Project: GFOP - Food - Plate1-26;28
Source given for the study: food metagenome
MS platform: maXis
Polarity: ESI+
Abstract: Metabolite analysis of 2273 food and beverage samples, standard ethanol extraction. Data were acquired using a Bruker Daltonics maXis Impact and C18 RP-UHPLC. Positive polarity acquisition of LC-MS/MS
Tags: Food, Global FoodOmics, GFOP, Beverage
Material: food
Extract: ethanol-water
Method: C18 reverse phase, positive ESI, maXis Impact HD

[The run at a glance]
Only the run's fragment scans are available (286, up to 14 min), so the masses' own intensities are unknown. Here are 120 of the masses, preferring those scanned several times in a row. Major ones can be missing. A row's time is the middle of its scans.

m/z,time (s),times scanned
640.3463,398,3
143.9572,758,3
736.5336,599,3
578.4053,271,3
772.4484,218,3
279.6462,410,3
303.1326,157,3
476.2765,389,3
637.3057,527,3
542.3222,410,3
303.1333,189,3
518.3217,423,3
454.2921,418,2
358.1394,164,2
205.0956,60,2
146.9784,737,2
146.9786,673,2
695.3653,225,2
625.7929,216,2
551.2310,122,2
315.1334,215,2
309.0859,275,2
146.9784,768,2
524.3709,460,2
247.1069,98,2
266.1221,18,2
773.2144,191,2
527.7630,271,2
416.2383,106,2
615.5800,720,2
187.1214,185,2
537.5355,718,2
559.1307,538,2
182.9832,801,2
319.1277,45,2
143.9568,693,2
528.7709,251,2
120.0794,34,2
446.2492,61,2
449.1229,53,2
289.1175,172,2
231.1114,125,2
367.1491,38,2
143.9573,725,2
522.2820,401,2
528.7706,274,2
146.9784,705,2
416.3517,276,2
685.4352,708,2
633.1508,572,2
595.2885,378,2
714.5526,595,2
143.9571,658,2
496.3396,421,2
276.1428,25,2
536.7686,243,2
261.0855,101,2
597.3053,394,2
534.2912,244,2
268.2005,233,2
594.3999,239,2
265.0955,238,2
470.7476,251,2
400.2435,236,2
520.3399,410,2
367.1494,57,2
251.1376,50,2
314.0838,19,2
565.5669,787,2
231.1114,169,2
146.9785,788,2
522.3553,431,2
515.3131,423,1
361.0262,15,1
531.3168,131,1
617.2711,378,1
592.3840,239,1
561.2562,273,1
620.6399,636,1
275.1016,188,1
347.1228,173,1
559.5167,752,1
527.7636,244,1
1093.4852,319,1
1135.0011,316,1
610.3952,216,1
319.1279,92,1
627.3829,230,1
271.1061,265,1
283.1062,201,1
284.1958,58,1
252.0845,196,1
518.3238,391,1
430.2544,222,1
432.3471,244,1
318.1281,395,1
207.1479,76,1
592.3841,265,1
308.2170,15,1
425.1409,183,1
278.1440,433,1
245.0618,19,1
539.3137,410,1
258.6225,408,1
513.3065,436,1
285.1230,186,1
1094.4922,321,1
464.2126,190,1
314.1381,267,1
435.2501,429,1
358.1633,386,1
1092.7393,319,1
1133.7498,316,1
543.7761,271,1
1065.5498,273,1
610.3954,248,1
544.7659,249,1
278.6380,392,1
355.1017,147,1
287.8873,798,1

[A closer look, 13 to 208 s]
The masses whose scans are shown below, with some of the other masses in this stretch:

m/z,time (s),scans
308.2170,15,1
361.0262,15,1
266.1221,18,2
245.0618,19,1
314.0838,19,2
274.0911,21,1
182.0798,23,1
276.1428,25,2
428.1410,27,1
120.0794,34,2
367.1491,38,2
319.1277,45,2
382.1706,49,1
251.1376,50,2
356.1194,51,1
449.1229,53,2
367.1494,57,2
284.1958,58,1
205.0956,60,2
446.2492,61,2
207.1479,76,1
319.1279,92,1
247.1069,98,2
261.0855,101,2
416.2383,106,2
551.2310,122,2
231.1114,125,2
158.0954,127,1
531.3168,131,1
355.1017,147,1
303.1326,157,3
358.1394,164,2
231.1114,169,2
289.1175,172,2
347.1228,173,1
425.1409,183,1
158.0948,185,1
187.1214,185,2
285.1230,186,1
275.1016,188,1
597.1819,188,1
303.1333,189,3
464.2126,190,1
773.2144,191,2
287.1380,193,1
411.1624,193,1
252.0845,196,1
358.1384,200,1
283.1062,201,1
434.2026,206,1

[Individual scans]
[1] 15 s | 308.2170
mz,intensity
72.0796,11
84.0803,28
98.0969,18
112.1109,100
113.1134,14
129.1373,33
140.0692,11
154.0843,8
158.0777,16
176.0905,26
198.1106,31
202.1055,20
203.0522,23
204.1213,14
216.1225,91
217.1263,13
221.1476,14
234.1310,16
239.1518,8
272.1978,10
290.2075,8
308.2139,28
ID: C13H30N3O5+; most likely C13H29N3O5 as [M+H]+. No structure assigned.
Assigned peaks: 308.2139 = C13H30N3O5+ precursor | 290.2075 = C13H28N3O4+ (H2O lost) | 234.1310 = C10H20NO5+ (C3H10N2 lost) | 221.1476 = C9H21N2O4+ (C4H9NO lost) | 216.1225 = C10H18NO4+ | 204.1213 = C9H18NO4+ (C4H12N2O lost) | 198.1106 = C10H16NO3+ | 176.0905 = C7H14NO4+ (C6H16N2O lost) | 154.0843 = C8H12NO2+ | 140.0692 = C7H10NO2+ | 129.1373 = C7H17N2+ (C6H13NO5 lost) | 112.1109 = C7H14N+ (C6H16N2O5 lost) | 98.0969 = C6H12N+ | 84.0803 = C5H10N+ | 72.0796 = C4H10N+
Ranked candidates for C13H29N3O5 [M+H]+: 0.17 NCCCNCCCCNCC(=O)C(O)C(O)C(O)CO (in silico) | 0.83 none of these

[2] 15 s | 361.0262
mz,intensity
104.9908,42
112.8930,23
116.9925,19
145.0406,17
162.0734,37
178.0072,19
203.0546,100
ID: Reads as inorganic or metal-containing ion. A better scan would help confirm this.

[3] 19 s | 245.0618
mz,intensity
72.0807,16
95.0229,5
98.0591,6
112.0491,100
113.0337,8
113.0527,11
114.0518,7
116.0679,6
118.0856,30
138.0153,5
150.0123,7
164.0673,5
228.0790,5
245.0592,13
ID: No annotation.

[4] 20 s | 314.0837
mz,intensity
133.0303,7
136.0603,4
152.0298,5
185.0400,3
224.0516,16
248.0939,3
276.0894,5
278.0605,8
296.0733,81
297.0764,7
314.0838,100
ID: Tentatively N-Fructosyl pyroglutamate, O=C(O)C1CCC(=O)N1CC1(O)OC(CO)C(O)C1O or a related isomer (C11H17NO8, [M+Na]+).
Assigned peaks: 314.0838 = C11H17NNaO8+ precursor | 296.0733 = C11H15NNaO7+ (H2O lost) | 185.0400 = C6H10NaO5+ (C5H7NO3 lost) | 152.0298 = C5H7NNaO3+ (C6H10O5 lost) | 136.0603 = C4H10NO4+ (C7H7NaO4 lost)
Ranked candidates for C11H17NO8 [M+Na]+: 0.17 N-Fructosyl pyroglutamate, O=C(O)C1CCC(=O)N1CC1(O)OC(CO)C(O)C1O | 0.09 O=C(O)C1CCC(=O)N1CC1(O)OCC(O)C(O)C1O | 0.74 none of these

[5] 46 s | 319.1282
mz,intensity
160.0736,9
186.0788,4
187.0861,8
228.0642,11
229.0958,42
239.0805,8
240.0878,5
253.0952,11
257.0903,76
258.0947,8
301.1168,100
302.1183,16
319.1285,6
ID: C16H19N2O5+; most likely C16H18N2O5 as [M+H]+. No structure assigned.
Assigned peaks: 319.1285 = C16H19N2O5+ precursor | 301.1168 = C16H17N2O4+ (H2O lost) | 257.0903 = C14H13N2O3+ (C2H6O2 lost) | 253.0952 = C15H13N2O2+ | 239.0805 = C14H11N2O2+ | 229.0958 = C13H13N2O2+ (C3H6O3 lost) | 228.0642 = C13H10NO3+ (C3H9NO2 lost) | 187.0861 = C11H11N2O+ (C5H8O4 lost) | 160.0736 = C10H10NO+ (C6H9NO4 lost)

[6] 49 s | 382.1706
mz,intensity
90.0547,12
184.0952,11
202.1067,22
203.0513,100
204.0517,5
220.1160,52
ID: Tentatively CC(C)(COC1OC(CO)C(O)C(O)C1O)C(O)C(=O)NCCC(=O)O or a related isomer (C15H27NO10, [M+H]+). Likely class: Fatty Acyls.
Assigned peaks: 220.1160 = C9H18NO5+ (C6H10O5 lost) | 203.0513 = C8H11O6+ (C7H17NO4 lost) | 202.1067 = C9H16NO4+ (C6H12O6 lost) | 184.0952 = C9H14NO3+ (C6H14O7 lost) | 90.0547 = C3H8NO2+
Ranked candidates for C15H27NO10 [M+H]+: 0.23 CC(C)(COC1OC(CO)C(O)C(O)C1O)C(O)C(=O)NCCC(=O)O | 0.77 none of these

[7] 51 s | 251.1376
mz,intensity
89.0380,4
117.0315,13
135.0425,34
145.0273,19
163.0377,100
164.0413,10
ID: Likely Caffeoyl putrescin, NCCCCNC(=O)C=Cc1ccc(O)c(O)c1 (C13H18N2O3, [M+H]+). Likely class: Cinnamic acids and derivatives.
Assigned peaks: 163.0377 = C9H7O3+ caffeoyl acylium | 135.0425 = C8H7O2+ from *C=Cc1ccc(O)c(O)c1 | 117.0315 = C8H5O+ (C5H14N2O2 lost) | 89.0380 = C7H5+ (C6H14N2O3 lost)
Ranked candidates for C13H18N2O3 [M+H]+: 0.88 Caffeoyl putrescin, NCCCCNC(=O)C=Cc1ccc(O)c(O)c1 | 0.12 none of these

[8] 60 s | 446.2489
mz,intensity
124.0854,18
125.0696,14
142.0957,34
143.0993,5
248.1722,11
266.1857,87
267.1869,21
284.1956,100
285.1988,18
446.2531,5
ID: C20H36N3O8+; most likely C20H35N3O8 as [M+H]+. No structure assigned.
Assigned peaks: 284.1956 = C14H26N3O3+ (C6H10O5 lost) | 266.1857 = C14H24N3O2+ (C6H12O6 lost) | 248.1722 = C14H22N3O+ (C6H14O7 lost) | 142.0957 = C6H12N3O+ | 125.0696 = C6H9N2O+ | 124.0854 = C6H10N3+

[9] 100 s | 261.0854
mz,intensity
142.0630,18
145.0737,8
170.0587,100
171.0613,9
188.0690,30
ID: [M+H]+ of C13H12N2O4; best candidate, uncertain: O=C(O)C1Cc2c([nH]c3ccccc23)C(C(=O)O)N1.
Assigned peaks: 188.0690 = C11H10NO2+ (C2H3NO2 lost) | 170.0587 = C11H8NO+ (C2H5NO3 lost) | 145.0737 = C9H9N2+ (C4H4O4 lost) | 142.0630 = C10H8N+ (C3H5NO4 lost)
Ranked candidates for C13H12N2O4 [M+H]+: 0.59 O=C(O)C1Cc2c([nH]c3ccccc23)C(C(=O)O)N1 | 0.41 none of these

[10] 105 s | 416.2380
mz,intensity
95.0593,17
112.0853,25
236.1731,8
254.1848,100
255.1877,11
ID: C19H34N3O7+; most likely C19H33N3O7 as [M+H]+. No structure assigned.
Assigned peaks: 254.1848 = C13H24N3O2+ (C6H10O5 lost) | 236.1731 = C13H22N3O+ (C6H12O6 lost) | 112.0853 = C5H10N3+ | 95.0593 = C5H7N2+

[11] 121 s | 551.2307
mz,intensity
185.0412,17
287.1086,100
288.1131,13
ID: Tentative composition C22H40NaO14+.

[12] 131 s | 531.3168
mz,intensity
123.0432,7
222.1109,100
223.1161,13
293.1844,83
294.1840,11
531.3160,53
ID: Likely Kukoamine A, O=C(CCc1ccc(O)c(O)c1)NCCCNCCCCNCCCNC(=O)CCc1ccc(O)c(O)c1 (C28H42N4O6, [M+H]+). Likely class: Phenols.
Assigned peaks: 531.3160 = C28H43N4O6+ precursor | 294.1840 = C20H24NO+ | 222.1109 = C12H16NO3+ from *CCCNC(=O)CCc1ccc(O)c(O)c1 | 123.0432 = C7H7O2+ from *Cc1ccc(O)c(O)c1
Ranked candidates for C28H42N4O6 [M+H]+: 0.82 Kukoamine A, O=C(CCc1ccc(O)c(O)c1)NCCCNCCCCNCCCNC(=O)CCc1ccc(O)c(O)c1 | 0.14 Kukoamine B, NCCCN(CCCCNCCCNC(=O)CCc1ccc(O)c(O)c1)C(=O)CCc1ccc(O)c(O)c1 | 0.04 none of these

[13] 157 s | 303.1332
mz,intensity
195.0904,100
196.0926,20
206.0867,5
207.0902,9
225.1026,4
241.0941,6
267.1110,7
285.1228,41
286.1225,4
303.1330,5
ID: [M+H]+ of C16H18N2O4; best candidate, uncertain: Aspergillspin B, OCC(O)C(O)CC(O)c1nccc2c1[nH]c1ccccc12. Likely class: Harmala alkaloids.
Assigned peaks: 303.1330 = C16H19N2O4+ precursor | 285.1228 = C16H17N2O3+ (H2O lost) | 267.1110 = C16H15N2O2+ (2 H2O lost) | 241.0941 = C14H13N2O2+ (C2H6O2 lost) | 207.0902 = C14H11N2+ | 195.0904 = C13H11N2+ (C3H8O4 lost)
Ranked candidates for C16H18N2O4 [M+H]+: 0.63 Aspergillspin B, OCC(O)C(O)CC(O)c1nccc2c1[nH]c1ccccc12 | 0.37 none of these

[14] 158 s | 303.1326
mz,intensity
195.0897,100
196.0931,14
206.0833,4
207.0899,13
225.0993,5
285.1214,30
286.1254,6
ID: [M+H]+ of C16H18N2O4; best candidate, uncertain: Aspergillspin B, OCC(O)C(O)CC(O)c1nccc2c1[nH]c1ccccc12. Likely class: Harmala alkaloids.
Assigned peaks: 285.1214 = C16H17N2O3+ (H2O lost) | 225.0993 = C14H13N2O+ (C2H6O3 lost) | 207.0899 = C14H11N2+ | 195.0897 = C13H11N2+ (C3H8O4 lost)
Ranked candidates for C16H18N2O4 [M+H]+: 0.63 Aspergillspin B, OCC(O)C(O)CC(O)c1nccc2c1[nH]c1ccccc12 | 0.37 none of these

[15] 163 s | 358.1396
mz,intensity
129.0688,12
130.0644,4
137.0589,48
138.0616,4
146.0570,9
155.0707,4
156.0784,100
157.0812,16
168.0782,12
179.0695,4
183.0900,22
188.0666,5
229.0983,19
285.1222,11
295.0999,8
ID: Tentative composition C18H20N3O5+.
Assigned peaks: 285.1222 = C16H17N2O3+ (C2H3NO2 lost) | 183.0900 = C12H11N2+ (C6H9NO5 lost) | 179.0695 = C10H11O3+ (C8H9N3O2 lost) | 168.0782 = C12H10N+ (C6H10N2O5 lost) | 156.0784 = C11H10N+ | 146.0570 = C9H8NO+ | 137.0589 = C8H9O2+ | 130.0644 = C9H8N+ | 129.0688 = C10H9+

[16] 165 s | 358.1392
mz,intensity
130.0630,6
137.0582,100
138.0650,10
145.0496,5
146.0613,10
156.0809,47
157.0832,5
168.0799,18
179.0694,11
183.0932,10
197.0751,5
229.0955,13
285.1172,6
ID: Tentative composition C18H20N3O5+.
Assigned peaks: 229.0955 = C13H13N2O2+ (C5H7NO3 lost) | 179.0694 = C10H11O3+ (C8H9N3O2 lost) | 168.0799 = C12H10N+ (C6H10N2O5 lost) | 156.0809 = C11H10N+ | 145.0496 = C6H9O4+ | 138.0650 = C6H8N3O+ | 137.0582 = C8H9O2+ | 130.0630 = C9H8N+

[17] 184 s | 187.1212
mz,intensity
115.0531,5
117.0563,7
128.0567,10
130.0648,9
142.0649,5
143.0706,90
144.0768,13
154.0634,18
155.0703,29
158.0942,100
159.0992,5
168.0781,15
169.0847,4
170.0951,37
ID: [M+H]+ of C12H14N2; best candidate, uncertain: Tetrahydroharman, CC1NCCc2c1[nH]c1ccccc21.
Assigned peaks: 170.0951 = C12H12N+ (NH3 lost) | 158.0942 = C11H12N+ (CH3N lost) | 142.0649 = C10H8N+ (C2H7N lost) | 130.0648 = C9H8N+ (C3H7N lost) | 115.0531 = C9H7+ (C3H8N2 lost)
Ranked candidates for C12H14N2 [M+H]+: 0.63 Tetrahydroharman, CC1NCCc2c1[nH]c1ccccc21 | 0.06 1-methyl-2,3,4,5-tetrahydro-1H-pyrido[4,3-b]indole, CC1NCCc2[nH]c3ccccc3c21 | 0.31 none of these

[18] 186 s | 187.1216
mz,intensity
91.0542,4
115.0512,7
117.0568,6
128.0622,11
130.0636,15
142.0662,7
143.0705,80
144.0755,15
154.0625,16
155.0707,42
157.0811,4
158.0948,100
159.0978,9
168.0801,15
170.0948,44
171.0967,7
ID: [M+H]+ of C12H14N2; best candidate, uncertain: Tetrahydroharman, CC1NCCc2c1[nH]c1ccccc21.
Assigned peaks: 170.0948 = C12H12N+ (NH3 lost) | 158.0948 = C11H12N+ (CH3N lost) | 130.0636 = C9H8N+ (C3H7N lost) | 91.0542 = C7H7+ (C5H8N2 lost)
Ranked candidates for C12H14N2 [M+H]+: 0.63 Tetrahydroharman, CC1NCCc2c1[nH]c1ccccc21 | 0.06 1-methyl-2,3,4,5-tetrahydro-1H-pyrido[4,3-b]indole, CC1NCCc2[nH]c3ccccc3c21 | 0.31 none of these

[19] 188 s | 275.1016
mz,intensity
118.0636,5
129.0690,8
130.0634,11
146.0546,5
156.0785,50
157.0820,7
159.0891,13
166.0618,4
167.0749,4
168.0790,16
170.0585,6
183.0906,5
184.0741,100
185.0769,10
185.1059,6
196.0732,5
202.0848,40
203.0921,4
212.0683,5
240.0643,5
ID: Candidate ion formulas, none certain: C14H15N2O4+, score 0.76. The first would be C14H14N2O4 as [M+H]+. If C14H15N2O4+: fragments: 240.0643 C14H10NO3+, 212.0683 C13H10NO2+, 202.0848 C12H12NO2+, 196.0732 C13H10NO+, 185.1059 C12H13N2+, 183.0906 C12H11N2+, 170.0585 C11H8NO+, 168.0790 C12H10N+, 166.0618 C12H8N+, 159.0891 C10H11N2+, 156.0785 C11H10N+, 130.0634 C9H8N+, 129.0690 C10H9+, 118.0636 C8H8N+.

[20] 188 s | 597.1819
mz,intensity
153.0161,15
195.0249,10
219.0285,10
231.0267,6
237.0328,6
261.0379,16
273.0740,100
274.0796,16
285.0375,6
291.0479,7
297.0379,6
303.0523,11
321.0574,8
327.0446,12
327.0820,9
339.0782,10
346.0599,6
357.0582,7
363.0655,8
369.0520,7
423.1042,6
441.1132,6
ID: C27H33O15+; most likely C27H32O15 as [M+H]+. No structure assigned.
Assigned peaks: 363.0655 = C17H15O9+ | 357.0582 = C18H13O8+ | 327.0820 = C18H15O6+ | 327.0446 = C17H11O7+ | 321.0574 = C15H13O8+ | 303.0523 = C8H15O12+ | 297.0379 = C16H9O6+ | 291.0479 = C14H11O7+ | 285.0375 = C15H9O6+ | 273.0740 = C15H13O5+ | 261.0379 = C13H9O6+ | 231.0267 = C12H7O5+ | 219.0285 = C11H7O5+ | 153.0161 = C7H5O4+

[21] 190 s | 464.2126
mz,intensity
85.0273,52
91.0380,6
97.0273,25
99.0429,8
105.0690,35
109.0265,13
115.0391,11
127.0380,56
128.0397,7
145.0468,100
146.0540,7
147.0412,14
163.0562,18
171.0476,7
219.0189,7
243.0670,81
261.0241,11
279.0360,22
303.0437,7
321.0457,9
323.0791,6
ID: Tentatively OCC1OC(OCC2OC(OCCc3ccccc3)C(O)C(O)C2O)C(O)C(O)C1O or a related isomer (C20H30O11, [M+NH4]+). Likely class: Organooxygen compounds.
Assigned peaks: 261.0241 = C9H9O9+ | 243.0670 = C7H15O9+ | 171.0476 = C4H11O7+ | 147.0412 = C9H7O2+ | 145.0468 = C6H9O4+ | 127.0380 = C6H7O3+ | 115.0391 = C5H7O3+ | 109.0265 = C6H5O2+ | 105.0690 = C8H9+ | 99.0429 = C5H7O2+ | 97.0273 = C5H5O2+ | 91.0380 = C3H7O3+ | 85.0273 = C4H5O2+
Ranked candidates for C20H30O11 [M+NH4]+: 0.26 OCC1OC(OCC2OC(OCCc3ccccc3)C(O)C(O)C2O)C(O)C(O)C1O | 0.05 Phenethyl sophoroside, OCC1OC(OC2C(OCCc3ccccc3)OC(CO)C(O)C2O)C(O)C(O)C1O | 0.03 CC(OC1OC(COC2OC(CO)C(O)C(O)C2O)C(O)C(O)C1O)c1ccccc1 | 0.66 none of these

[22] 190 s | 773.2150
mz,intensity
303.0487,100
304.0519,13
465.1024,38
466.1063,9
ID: Tentatively CC1OC(OCC2OC(Oc3cc(O)c4c(=O)c(OC5OC(CO)C(O)C(O)C5O)c(-c5ccc(O)c(O)c5)oc4c3)C(O)C(O)C2O)C(O)C(O)C1O or a related isomer (C33H40O21, [M+H]+). Likely class: Flavonoids.
Assigned peaks: 303.0487 = C15H11O7+

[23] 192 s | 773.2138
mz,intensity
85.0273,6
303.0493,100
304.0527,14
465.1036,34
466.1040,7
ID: Tentatively CC1OC(OCC2OC(Oc3cc(O)c4c(=O)c(OC5OC(CO)C(O)C(O)C5O)c(-c5ccc(O)c(O)c5)oc4c3)C(O)C(O)C2O)C(O)C(O)C1O or a related isomer (C33H40O21, [M+H]+). Likely class: Flavonoids.
Assigned peaks: 465.1036 = C14H25O17+ | 303.0493 = C15H11O7+ | 85.0273 = C4H5O2+

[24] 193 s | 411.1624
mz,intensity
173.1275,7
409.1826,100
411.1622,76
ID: Ion formula C18H28NaO9+; adduct and structure open. A better scan would help confirm this. Some main peaks are unassigned, so the spectrum may be mixed.

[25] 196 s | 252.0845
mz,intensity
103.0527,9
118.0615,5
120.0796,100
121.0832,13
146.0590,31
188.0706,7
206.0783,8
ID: [M+H]+ of C12H13NO5; best candidate, uncertain: n-carboxyacetyl-d-phenylalanine, O=C(O)CC(=O)NC(Cc1ccccc1)C(=O)O.
Assigned peaks: 206.0783 = C11H12NO3+ (CH2O2 lost) | 188.0706 = C11H10NO2+ (CH2O2 + H2O lost) | 146.0590 = C9H8NO+ (C3H6O4 lost) | 120.0796 = C8H10N+ (C4H4O5 lost) | 103.0527 = C8H7+ (C4H7NO5 lost)
Ranked candidates for C12H13NO5 [M+H]+: 0.52 n-carboxyacetyl-d-phenylalanine, O=C(O)CC(=O)NC(Cc1ccccc1)C(=O)O | 0.48 none of these

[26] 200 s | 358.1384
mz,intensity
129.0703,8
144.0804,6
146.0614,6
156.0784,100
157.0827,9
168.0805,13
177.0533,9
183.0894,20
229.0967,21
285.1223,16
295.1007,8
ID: Tentative composition C18H20N3O5+.
Assigned peaks: 285.1223 = C16H17N2O3+ (C2H3NO2 lost) | 229.0967 = C13H13N2O2+ (C5H7NO3 lost) | 183.0894 = C12H11N2+ (C6H9NO5 lost) | 177.0533 = C10H9O3+ (C8H11N3O2 lost) | 168.0805 = C12H10N+ (C6H10N2O5 lost) | 156.0784 = C11H10N+ | 144.0804 = C10H10N+ | 129.0703 = C10H9+

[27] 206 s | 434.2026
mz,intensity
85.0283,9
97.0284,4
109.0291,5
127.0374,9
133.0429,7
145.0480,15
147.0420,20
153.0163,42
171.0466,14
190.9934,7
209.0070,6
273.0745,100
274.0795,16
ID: Ion formula C19H32NO10+; adduct and structure open.

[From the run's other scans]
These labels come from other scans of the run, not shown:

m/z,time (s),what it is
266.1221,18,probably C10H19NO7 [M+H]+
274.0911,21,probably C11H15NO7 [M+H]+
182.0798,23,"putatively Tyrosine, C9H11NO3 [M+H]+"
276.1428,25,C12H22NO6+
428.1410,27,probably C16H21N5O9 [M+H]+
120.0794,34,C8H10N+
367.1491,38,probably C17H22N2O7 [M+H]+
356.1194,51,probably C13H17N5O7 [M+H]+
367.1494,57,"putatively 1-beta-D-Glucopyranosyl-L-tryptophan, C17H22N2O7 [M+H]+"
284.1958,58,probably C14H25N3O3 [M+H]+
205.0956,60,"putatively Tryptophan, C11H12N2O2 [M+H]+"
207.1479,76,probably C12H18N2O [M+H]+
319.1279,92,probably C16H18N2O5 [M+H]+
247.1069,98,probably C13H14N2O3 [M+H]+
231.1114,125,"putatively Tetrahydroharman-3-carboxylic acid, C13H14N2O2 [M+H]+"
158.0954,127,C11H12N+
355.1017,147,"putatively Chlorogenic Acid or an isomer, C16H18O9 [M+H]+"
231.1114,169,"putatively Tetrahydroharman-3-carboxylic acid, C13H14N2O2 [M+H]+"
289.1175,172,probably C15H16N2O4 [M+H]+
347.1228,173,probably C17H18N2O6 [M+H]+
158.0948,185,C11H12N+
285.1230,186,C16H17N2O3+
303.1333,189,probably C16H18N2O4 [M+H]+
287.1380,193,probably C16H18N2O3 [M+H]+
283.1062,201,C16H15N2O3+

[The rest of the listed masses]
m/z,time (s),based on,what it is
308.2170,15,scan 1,probably C13H29N3O5 [M+H]+
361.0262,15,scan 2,probably an inorganic or metal-containing ion
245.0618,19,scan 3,unassigned
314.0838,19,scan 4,"tentatively N-Fructosyl pyroglutamate or an isomer, C11H17NO8 [M+Na]+"
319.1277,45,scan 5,probably C16H18N2O5 [M+H]+
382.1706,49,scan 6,"tentatively CC(C)(COC1OC(CO)C(O)C(O)C1O)C(O)C(=O)NCCC(=O)O or an isomer, C15H27NO10 [M+H]+"
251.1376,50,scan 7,"likely Caffeoyl putrescin, C13H18N2O3 [M+H]+"
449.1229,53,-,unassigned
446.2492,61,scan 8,probably C20H35N3O8 [M+H]+
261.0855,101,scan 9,"tentatively O=C(O)C1Cc2c([nH]c3ccccc23)C(C(=O)O)N1, C13H12N2O4 [M+H]+"
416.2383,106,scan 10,probably C19H33N3O7 [M+H]+
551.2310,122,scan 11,tentatively C22H40NaO14+
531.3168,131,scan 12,"likely Kukoamine A, C28H42N4O6 [M+H]+"
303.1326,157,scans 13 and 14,"tentatively Aspergillspin B, C16H18N2O4 [M+H]+"
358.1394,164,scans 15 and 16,tentatively C18H20N3O5+
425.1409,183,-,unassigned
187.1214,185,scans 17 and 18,"tentatively Tetrahydroharman, C12H14N2 [M+H]+"
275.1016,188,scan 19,unassigned
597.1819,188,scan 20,probably C27H32O15 [M+H]+
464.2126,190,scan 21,"tentatively OCC1OC(OCC2OC(OCCc3ccccc3)C(O)C(O)C2O)C(O)C(O)C1O or an isomer, C20H30O11 [M+NH4]+"
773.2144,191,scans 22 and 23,"tentatively CC1OC(OCC2OC(Oc3cc(O)c4c(=O)c(OC5OC(CO)C(O)C(O)C5O)c(-c5ccc(O)c(O)c5)oc4c3)C(O)C(O)C2O)C(O)C(O)C1O or an isomer, C33H40O21 [M+H]+"
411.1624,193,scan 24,probably C18H28NaO9+ (the spectrum may be mixed)
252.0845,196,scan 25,"tentatively n-carboxyacetyl-d-phenylalanine, C12H13NO5 [M+H]+"
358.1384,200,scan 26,tentatively C18H20N3O5+
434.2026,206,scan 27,probably C19H32NO10+